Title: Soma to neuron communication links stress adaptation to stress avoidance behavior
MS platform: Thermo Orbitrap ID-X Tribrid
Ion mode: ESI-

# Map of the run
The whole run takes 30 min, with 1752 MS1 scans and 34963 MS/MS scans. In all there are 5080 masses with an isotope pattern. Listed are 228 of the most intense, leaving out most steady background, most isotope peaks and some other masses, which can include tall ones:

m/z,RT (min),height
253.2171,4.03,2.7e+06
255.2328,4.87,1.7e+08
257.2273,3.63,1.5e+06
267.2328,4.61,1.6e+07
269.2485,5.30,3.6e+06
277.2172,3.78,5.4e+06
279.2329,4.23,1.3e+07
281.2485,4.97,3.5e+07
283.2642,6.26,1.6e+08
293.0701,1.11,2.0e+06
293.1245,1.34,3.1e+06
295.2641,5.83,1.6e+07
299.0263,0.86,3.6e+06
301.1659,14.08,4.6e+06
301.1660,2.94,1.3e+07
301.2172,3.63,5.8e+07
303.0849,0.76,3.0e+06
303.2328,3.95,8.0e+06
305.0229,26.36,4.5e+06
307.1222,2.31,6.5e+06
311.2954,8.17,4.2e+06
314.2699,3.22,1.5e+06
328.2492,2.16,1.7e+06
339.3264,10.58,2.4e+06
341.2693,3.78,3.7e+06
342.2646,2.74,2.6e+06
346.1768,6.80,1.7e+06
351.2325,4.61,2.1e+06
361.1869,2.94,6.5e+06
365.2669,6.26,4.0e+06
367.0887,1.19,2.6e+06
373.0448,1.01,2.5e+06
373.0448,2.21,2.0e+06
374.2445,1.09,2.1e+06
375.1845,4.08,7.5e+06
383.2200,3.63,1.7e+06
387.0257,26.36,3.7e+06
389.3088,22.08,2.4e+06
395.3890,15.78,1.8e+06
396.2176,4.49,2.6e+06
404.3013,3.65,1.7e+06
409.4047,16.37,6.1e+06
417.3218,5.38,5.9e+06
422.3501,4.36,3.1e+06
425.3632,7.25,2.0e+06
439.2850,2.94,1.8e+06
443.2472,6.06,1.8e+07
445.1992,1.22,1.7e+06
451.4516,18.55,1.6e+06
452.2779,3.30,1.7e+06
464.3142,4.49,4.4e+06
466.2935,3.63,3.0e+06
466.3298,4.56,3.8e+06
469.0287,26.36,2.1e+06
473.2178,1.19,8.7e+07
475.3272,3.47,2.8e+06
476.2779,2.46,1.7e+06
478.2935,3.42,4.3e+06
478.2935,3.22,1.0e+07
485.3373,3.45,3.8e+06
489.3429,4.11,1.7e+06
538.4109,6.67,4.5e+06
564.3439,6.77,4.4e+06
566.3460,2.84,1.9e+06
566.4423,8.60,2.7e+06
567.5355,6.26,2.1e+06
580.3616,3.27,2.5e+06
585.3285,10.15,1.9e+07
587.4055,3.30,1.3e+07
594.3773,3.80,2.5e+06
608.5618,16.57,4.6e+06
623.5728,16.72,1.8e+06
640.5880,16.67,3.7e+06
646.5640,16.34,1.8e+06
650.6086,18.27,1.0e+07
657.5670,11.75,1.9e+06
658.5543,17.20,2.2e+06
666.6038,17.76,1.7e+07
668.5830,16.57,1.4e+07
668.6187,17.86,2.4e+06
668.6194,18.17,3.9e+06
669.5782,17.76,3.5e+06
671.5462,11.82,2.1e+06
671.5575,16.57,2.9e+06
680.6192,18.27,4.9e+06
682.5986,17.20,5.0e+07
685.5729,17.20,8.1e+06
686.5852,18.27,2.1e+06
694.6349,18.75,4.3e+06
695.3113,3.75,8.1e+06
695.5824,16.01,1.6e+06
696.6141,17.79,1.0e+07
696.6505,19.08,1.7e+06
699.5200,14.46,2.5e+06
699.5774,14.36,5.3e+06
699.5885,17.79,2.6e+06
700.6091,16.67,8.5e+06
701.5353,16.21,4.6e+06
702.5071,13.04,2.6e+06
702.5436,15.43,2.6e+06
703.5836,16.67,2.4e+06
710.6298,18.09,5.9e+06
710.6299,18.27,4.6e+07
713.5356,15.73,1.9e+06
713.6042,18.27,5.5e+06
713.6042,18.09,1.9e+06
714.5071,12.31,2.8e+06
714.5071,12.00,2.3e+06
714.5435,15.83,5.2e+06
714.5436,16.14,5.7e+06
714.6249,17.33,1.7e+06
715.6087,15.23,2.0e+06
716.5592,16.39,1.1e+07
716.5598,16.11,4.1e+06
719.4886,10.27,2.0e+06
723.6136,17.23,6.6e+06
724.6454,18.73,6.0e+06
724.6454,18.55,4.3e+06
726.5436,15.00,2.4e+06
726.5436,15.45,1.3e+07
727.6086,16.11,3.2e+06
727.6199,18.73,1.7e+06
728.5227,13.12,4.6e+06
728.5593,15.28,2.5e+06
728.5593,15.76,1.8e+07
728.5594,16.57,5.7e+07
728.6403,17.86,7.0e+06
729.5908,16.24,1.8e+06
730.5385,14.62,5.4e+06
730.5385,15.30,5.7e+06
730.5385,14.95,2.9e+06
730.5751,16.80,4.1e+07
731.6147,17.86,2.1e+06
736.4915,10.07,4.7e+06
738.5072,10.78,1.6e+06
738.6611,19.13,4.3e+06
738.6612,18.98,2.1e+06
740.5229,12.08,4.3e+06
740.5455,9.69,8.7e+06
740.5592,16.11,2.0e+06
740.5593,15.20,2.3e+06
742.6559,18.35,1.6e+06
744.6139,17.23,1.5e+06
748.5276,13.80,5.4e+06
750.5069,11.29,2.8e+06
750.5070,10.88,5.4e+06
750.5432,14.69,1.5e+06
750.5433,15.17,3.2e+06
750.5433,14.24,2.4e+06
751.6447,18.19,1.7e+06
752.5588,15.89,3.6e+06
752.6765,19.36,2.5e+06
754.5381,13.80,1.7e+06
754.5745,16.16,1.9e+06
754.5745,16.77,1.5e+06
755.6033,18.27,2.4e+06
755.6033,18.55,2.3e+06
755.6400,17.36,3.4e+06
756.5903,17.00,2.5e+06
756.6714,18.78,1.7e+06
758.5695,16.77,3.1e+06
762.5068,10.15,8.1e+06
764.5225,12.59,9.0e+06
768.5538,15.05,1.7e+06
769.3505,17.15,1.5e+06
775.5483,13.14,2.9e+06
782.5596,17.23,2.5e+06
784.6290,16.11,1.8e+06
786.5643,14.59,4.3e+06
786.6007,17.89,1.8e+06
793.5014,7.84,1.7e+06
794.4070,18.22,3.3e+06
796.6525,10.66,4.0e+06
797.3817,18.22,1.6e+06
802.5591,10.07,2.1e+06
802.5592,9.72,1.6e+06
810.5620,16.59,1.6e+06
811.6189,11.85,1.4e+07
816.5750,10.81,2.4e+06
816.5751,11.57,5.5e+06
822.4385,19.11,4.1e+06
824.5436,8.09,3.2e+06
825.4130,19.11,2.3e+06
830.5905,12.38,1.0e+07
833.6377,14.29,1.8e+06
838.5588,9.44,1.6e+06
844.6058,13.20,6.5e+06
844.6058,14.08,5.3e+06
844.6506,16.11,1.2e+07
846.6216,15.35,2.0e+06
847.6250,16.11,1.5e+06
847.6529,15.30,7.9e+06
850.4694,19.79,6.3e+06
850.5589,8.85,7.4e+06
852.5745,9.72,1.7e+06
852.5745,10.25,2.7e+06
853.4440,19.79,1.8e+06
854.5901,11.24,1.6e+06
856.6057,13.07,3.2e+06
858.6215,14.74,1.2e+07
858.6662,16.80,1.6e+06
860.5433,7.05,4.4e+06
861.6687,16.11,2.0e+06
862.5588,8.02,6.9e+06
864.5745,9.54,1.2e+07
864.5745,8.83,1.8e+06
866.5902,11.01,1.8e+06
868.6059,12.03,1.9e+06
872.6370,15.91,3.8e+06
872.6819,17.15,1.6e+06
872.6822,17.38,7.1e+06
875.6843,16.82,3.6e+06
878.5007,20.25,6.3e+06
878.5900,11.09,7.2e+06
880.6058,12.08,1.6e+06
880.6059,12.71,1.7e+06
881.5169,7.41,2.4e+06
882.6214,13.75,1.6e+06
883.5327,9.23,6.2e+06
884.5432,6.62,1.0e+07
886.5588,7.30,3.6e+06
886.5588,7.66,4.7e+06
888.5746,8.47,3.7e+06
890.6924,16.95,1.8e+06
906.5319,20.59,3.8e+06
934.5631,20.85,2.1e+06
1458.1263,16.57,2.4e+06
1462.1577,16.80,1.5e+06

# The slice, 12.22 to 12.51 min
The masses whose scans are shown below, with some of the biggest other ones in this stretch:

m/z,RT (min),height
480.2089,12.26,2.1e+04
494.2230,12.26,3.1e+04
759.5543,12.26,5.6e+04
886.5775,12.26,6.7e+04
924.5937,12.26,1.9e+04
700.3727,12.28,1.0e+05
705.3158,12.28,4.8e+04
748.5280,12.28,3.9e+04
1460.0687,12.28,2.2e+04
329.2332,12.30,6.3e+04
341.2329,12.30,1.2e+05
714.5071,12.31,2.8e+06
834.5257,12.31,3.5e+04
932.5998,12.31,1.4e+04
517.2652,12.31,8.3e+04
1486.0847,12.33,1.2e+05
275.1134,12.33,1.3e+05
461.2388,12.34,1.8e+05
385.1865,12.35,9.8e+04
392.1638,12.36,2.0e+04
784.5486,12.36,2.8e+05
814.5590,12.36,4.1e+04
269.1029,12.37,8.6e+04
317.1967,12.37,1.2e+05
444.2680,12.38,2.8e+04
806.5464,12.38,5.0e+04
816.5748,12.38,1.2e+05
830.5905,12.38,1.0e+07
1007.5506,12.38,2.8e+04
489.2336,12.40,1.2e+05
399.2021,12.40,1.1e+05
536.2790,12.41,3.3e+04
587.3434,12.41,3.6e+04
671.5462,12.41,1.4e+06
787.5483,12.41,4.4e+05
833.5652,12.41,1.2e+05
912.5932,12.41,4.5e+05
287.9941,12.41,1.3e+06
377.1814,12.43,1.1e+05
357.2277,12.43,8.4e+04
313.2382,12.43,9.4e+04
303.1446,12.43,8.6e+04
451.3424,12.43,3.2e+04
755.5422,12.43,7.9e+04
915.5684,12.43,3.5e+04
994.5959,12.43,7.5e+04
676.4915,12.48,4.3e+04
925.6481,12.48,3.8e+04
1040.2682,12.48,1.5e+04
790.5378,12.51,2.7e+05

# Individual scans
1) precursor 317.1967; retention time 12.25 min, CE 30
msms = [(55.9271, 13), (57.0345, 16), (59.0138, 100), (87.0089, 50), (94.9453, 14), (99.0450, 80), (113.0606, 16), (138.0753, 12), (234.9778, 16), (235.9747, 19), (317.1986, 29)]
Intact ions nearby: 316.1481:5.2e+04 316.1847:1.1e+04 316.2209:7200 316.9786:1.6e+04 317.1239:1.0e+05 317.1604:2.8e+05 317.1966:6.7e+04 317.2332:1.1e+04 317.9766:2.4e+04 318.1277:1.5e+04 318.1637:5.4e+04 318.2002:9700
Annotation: Tentative composition C16H29O6-. The spectrum may be mixed.
Annotated peaks: 317.1986: precursor; 113.0606: C6H9O2-; 99.0450: C5H7O2-; 87.0089: C3H3O3-; 59.0138: C2H3O2-; 57.0345: C3H5O-

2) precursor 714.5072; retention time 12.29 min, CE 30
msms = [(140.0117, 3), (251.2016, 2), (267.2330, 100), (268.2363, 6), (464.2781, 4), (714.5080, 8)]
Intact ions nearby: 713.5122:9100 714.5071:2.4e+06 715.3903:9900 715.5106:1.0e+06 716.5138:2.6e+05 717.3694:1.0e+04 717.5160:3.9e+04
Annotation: [M-H]- of PE 17:1_17:1, C39H74NO8P (rule-based lipid annotation).
Annotated peaks: 714.5080: precursor; 267.2330: C17H31O2-

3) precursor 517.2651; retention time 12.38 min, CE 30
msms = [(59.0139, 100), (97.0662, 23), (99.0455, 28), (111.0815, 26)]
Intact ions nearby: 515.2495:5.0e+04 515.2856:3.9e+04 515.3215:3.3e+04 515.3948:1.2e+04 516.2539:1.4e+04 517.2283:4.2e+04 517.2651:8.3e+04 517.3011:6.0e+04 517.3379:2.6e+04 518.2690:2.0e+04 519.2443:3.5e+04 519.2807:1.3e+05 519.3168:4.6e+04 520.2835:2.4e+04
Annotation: Tentative composition C25H41O11-. The spectrum may be mixed.
Annotated peaks: 111.0815: C7H11O-; 99.0455: C5H7O2-; 97.0662: C6H9O-; 59.0139: C2H3O2-

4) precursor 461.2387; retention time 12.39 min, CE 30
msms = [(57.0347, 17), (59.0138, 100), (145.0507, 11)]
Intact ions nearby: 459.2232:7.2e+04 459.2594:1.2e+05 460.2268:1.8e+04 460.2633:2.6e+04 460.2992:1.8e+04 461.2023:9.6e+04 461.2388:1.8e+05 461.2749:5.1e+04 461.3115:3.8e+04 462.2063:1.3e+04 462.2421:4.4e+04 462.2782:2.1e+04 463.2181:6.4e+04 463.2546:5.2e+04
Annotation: Tentative composition C22H37O10-. The spectrum may be mixed.
Annotated peaks: 145.0507: C6H9O4-; 59.0138: C2H3O2-; 57.0347: C3H5O-

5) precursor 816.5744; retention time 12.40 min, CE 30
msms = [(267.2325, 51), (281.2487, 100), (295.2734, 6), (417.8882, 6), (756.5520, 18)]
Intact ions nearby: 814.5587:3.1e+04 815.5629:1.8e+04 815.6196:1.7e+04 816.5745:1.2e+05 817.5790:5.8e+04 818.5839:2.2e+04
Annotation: PC 17:1_18:1, C43H82NO8P, [M+HCOO]-; phosphatidylcholine by its class-specific fragments.
Annotated peaks: 281.2487: C18H33O2-; 267.2325: C17H31O2-

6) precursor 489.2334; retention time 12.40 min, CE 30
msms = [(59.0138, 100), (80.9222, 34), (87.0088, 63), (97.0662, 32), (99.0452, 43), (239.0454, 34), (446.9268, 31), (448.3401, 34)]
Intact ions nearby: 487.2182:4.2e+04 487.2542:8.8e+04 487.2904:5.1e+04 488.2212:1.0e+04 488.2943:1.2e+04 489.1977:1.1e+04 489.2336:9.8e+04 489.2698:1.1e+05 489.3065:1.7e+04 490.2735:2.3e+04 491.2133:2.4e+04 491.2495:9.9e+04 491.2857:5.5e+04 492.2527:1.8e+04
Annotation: Tentative composition C23H37O11-. This ion alone may not settle the call. The spectrum may be mixed.
Annotated peaks: 99.0452: C5H7O2-; 97.0662: C6H9O-; 87.0088: C3H3O3-; 59.0138: C2H3O2-

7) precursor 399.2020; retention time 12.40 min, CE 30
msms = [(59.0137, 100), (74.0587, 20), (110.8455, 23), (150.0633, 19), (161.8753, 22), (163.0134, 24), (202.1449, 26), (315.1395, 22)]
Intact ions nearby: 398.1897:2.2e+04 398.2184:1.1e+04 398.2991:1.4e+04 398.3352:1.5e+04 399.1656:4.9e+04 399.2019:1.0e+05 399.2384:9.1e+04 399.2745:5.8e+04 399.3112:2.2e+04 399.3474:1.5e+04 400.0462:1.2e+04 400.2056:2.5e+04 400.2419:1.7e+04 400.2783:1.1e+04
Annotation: Ion formula C20H31O8-; adduct and structure open. A better scan would help confirm this. The spectrum may be mixed.

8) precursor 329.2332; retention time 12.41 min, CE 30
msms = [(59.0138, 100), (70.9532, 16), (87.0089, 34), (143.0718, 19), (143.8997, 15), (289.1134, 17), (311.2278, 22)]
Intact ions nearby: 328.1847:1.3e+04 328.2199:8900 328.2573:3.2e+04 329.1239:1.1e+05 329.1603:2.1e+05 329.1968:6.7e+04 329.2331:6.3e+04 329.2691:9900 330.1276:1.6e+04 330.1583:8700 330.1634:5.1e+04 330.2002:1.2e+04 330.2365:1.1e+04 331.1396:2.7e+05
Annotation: Tentative composition C18H33O5-. The spectrum may be mixed.
Annotated peaks: 143.0718: C7H11O3-; 87.0089: C3H3O3-; 59.0138: C2H3O2-

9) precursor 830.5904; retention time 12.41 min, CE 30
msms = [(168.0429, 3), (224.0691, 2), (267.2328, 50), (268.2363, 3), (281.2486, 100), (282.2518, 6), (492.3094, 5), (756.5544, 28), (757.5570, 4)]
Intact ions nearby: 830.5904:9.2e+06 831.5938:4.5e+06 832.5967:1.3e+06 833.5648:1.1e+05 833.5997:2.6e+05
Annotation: Fragments are those of a phosphatidylcholine. Mass fits PC 17:1_18:1, C43H82NO8P, as [M+CH3COO]-.
Annotated peaks: 756.5544: C42H79NO8P- (loss of C3H6O2); 492.3094: C24H47NO7P-; 281.2486: C18H33O2-; 267.2328: C17H31O2-

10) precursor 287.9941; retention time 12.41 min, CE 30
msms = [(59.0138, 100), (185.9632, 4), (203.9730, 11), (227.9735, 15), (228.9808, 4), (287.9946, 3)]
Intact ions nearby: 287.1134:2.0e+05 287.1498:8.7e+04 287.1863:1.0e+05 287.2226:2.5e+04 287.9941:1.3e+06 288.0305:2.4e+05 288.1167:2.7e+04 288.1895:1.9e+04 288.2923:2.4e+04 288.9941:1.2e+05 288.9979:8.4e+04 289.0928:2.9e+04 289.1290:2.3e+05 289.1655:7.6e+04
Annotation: Neutral losses: C2H4O2 to 227.9735. Tentative formulas, best first: C8H8N3O5P2- 0.71; C6H11NO8PS- 0.21. The first would be C8H9N3O5P2 as [M-H]-. Under C8H8N3O5P2-: fragment formulas: 227.9735 C6H4N3O3P2-, 203.9730 C4H4N3O3P2-, 59.0138 C2H3O2-. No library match.

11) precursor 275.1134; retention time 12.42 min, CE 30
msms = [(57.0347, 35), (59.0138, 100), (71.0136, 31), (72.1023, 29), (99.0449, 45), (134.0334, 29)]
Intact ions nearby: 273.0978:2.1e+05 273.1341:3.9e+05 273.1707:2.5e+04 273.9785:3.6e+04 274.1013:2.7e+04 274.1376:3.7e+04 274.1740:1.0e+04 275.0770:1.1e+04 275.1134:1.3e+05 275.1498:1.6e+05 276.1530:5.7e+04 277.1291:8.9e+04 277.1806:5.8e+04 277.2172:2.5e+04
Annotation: Tentative composition C12H19O7-. The spectrum may be mixed.
Annotated peaks: 99.0449: C5H7O2-; 71.0136: C3H3O2-; 59.0138: C2H3O2-; 57.0347: C3H5O-

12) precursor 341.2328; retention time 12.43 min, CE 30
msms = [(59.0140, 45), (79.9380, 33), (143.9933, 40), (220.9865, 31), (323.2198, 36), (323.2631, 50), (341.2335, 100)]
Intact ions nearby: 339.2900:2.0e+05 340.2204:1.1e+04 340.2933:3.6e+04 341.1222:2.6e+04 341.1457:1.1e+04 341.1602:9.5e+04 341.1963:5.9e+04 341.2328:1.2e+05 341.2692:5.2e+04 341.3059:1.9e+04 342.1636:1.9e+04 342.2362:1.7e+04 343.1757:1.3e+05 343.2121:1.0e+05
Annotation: Tentative composition C19H33O5-. A better scan would help confirm this. The spectrum may be mixed.

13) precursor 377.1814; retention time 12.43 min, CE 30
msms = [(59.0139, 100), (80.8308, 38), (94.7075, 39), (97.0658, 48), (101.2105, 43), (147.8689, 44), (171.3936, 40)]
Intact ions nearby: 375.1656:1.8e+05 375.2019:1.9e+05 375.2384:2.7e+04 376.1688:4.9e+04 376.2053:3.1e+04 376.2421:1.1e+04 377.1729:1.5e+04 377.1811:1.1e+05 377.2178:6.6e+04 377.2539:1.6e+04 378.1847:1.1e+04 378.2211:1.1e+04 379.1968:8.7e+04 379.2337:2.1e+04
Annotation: Tentative composition C17H29O9-. Much of the strong signal is not assigned to this ion.

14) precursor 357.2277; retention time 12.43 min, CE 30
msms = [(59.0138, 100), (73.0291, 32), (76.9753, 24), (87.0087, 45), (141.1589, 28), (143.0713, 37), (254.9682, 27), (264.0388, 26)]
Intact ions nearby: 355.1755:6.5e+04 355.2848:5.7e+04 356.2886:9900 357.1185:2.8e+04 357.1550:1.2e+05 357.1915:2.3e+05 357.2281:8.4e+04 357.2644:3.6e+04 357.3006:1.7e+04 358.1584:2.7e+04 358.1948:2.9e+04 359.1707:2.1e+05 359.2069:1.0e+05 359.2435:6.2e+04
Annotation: Tentative composition C19H33O6-. The spectrum may be mixed.
Annotated peaks: 143.0713: C7H11O3-; 87.0087: C3H3O3-; 73.0291: C3H5O2-; 59.0138: C2H3O2-

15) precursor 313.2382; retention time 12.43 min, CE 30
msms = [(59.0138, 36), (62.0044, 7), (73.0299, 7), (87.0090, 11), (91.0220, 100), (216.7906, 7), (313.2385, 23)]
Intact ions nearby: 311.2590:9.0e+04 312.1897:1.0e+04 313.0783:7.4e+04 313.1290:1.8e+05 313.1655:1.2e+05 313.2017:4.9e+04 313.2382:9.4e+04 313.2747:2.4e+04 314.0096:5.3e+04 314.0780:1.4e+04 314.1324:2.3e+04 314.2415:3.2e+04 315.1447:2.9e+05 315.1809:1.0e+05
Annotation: Ion formula C18H33O4-; adduct and structure open. A better scan would help confirm this. Much of the strong signal is not assigned to this ion. The spectrum may be mixed.

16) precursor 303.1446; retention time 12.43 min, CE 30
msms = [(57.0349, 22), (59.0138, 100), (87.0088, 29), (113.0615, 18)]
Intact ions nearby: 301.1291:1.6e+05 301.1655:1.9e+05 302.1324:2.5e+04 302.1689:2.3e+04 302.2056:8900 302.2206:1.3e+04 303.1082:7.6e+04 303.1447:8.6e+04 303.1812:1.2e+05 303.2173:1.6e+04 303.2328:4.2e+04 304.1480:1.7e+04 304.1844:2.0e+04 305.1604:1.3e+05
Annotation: Tentative composition C14H23O7-. The spectrum may be mixed.
Annotated peaks: 113.0615: C6H9O2-; 87.0088: C3H3O3-; 59.0138: C2H3O2-; 57.0349: C3H5O-

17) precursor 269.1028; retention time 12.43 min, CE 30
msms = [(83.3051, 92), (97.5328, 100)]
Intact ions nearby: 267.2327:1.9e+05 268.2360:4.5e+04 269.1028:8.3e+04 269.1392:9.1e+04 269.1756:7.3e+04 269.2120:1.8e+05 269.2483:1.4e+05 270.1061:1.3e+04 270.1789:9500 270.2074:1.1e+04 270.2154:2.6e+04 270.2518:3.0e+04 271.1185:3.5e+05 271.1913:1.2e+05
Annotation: Tentative composition C13H17O6-. A better scan would help confirm this. The spectrum may be mixed.

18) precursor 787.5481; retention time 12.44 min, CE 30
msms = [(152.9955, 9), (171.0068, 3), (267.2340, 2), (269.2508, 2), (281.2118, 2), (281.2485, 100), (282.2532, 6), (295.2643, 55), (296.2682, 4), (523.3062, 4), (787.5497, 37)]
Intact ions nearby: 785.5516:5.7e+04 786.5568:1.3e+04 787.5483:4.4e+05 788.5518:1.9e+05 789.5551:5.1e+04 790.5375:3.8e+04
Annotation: phosphatidylglycerol (or its isomer BMP); PG 18:1_19:1; C43H81O10P; [M-H]-.
Annotated peaks: 787.5497: precursor; 295.2643: C19H35O2-; 281.2485: C18H33O2-; 152.9955: C3H6O5P-

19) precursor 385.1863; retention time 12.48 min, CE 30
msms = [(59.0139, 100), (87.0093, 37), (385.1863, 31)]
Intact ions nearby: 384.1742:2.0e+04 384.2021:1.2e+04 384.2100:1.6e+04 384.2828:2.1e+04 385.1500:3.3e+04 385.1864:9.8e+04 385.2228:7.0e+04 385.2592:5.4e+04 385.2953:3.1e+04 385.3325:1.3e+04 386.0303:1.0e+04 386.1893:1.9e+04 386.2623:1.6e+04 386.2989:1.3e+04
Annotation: Ion formula C19H29O8-; adduct and structure open.
Annotated peaks: 385.1863: precursor; 87.0093: C3H3O3-; 59.0139: C2H3O2-

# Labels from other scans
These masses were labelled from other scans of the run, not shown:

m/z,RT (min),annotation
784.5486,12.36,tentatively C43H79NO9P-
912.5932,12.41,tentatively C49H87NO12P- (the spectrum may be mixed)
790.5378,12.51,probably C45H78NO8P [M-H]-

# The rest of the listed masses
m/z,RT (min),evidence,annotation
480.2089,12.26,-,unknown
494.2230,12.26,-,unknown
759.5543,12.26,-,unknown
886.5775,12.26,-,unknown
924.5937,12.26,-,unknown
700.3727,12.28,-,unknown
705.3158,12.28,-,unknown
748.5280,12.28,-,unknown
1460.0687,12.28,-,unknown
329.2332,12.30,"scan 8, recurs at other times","tentatively C18H33O5- (the spectrum may be mixed) (perhaps background, or a peak's tail)"
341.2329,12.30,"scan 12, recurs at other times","tentatively C19H33O5- (the spectrum may be mixed) (perhaps background, or a peak's tail)"
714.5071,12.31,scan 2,"PE 17:1_17:1, C39H74NO8P [M-H]-"
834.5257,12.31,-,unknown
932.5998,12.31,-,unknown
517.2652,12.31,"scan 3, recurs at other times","tentatively C25H41O11- (the spectrum may be mixed) (perhaps background, or a peak's tail)"
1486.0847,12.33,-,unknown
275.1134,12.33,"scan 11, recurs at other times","tentatively C12H19O7- (the spectrum may be mixed) (perhaps background, or a peak's tail)"
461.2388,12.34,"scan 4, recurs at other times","tentatively C22H37O10- (the spectrum may be mixed) (perhaps background, or a peak's tail)"
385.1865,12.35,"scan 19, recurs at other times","C19H29O8- (perhaps background, or a peak's tail)"
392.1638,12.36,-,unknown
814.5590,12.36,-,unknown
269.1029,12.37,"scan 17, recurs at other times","tentatively C13H17O6- (the spectrum may be mixed) (perhaps background, or a peak's tail)"
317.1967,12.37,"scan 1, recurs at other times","tentatively C16H29O6- (the spectrum may be mixed) (perhaps background, or a peak's tail)"
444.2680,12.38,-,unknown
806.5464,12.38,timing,probably [M+Cl]- of the molecule that gives 830.5905 (PC 17:1_18:1)
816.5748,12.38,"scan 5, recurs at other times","PC 17:1_18:1, C43H82NO8P [M+HCOO]- (perhaps background, or a peak's tail)"
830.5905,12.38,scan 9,"PC 17:1_18:1, C43H82NO8P [M+CH3COO]-"
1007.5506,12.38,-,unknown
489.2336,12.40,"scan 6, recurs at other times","tentatively C23H37O11- (the spectrum may be mixed) (perhaps background, or a peak's tail)"
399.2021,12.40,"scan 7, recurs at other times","probably C20H31O8- (the spectrum may be mixed) (perhaps background, or a peak's tail)"
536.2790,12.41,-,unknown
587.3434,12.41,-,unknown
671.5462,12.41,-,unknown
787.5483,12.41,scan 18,"PG 18:1_19:1 or its isomer BMP, C43H81O10P [M-H]-"
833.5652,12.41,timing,probably [M+NO3]- of the molecule that gives 830.5905 (PC 17:1_18:1)
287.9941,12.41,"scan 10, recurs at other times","unknown (perhaps background, or a peak's tail)"
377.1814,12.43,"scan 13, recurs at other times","tentatively C17H29O9- (the spectrum may be mixed) (perhaps background, or a peak's tail)"
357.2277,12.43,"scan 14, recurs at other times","tentatively C19H33O6- (the spectrum may be mixed) (perhaps background, or a peak's tail)"
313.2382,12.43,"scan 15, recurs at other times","probably C18H33O4- (the spectrum may be mixed) (perhaps background, or a peak's tail)"
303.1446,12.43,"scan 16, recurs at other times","tentatively C14H23O7- (the spectrum may be mixed) (perhaps background, or a peak's tail)"
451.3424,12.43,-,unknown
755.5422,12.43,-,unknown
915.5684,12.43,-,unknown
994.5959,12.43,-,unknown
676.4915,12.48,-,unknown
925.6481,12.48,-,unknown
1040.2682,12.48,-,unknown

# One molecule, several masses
- At 12.38 min, 3 masses probably come from one molecule, PC 17:1_18:1 (C43H82NO8P): 830.5905 [M+CH3COO]-, 806.5464 [M+Cl]- and 833.5652 [M+NO3]-.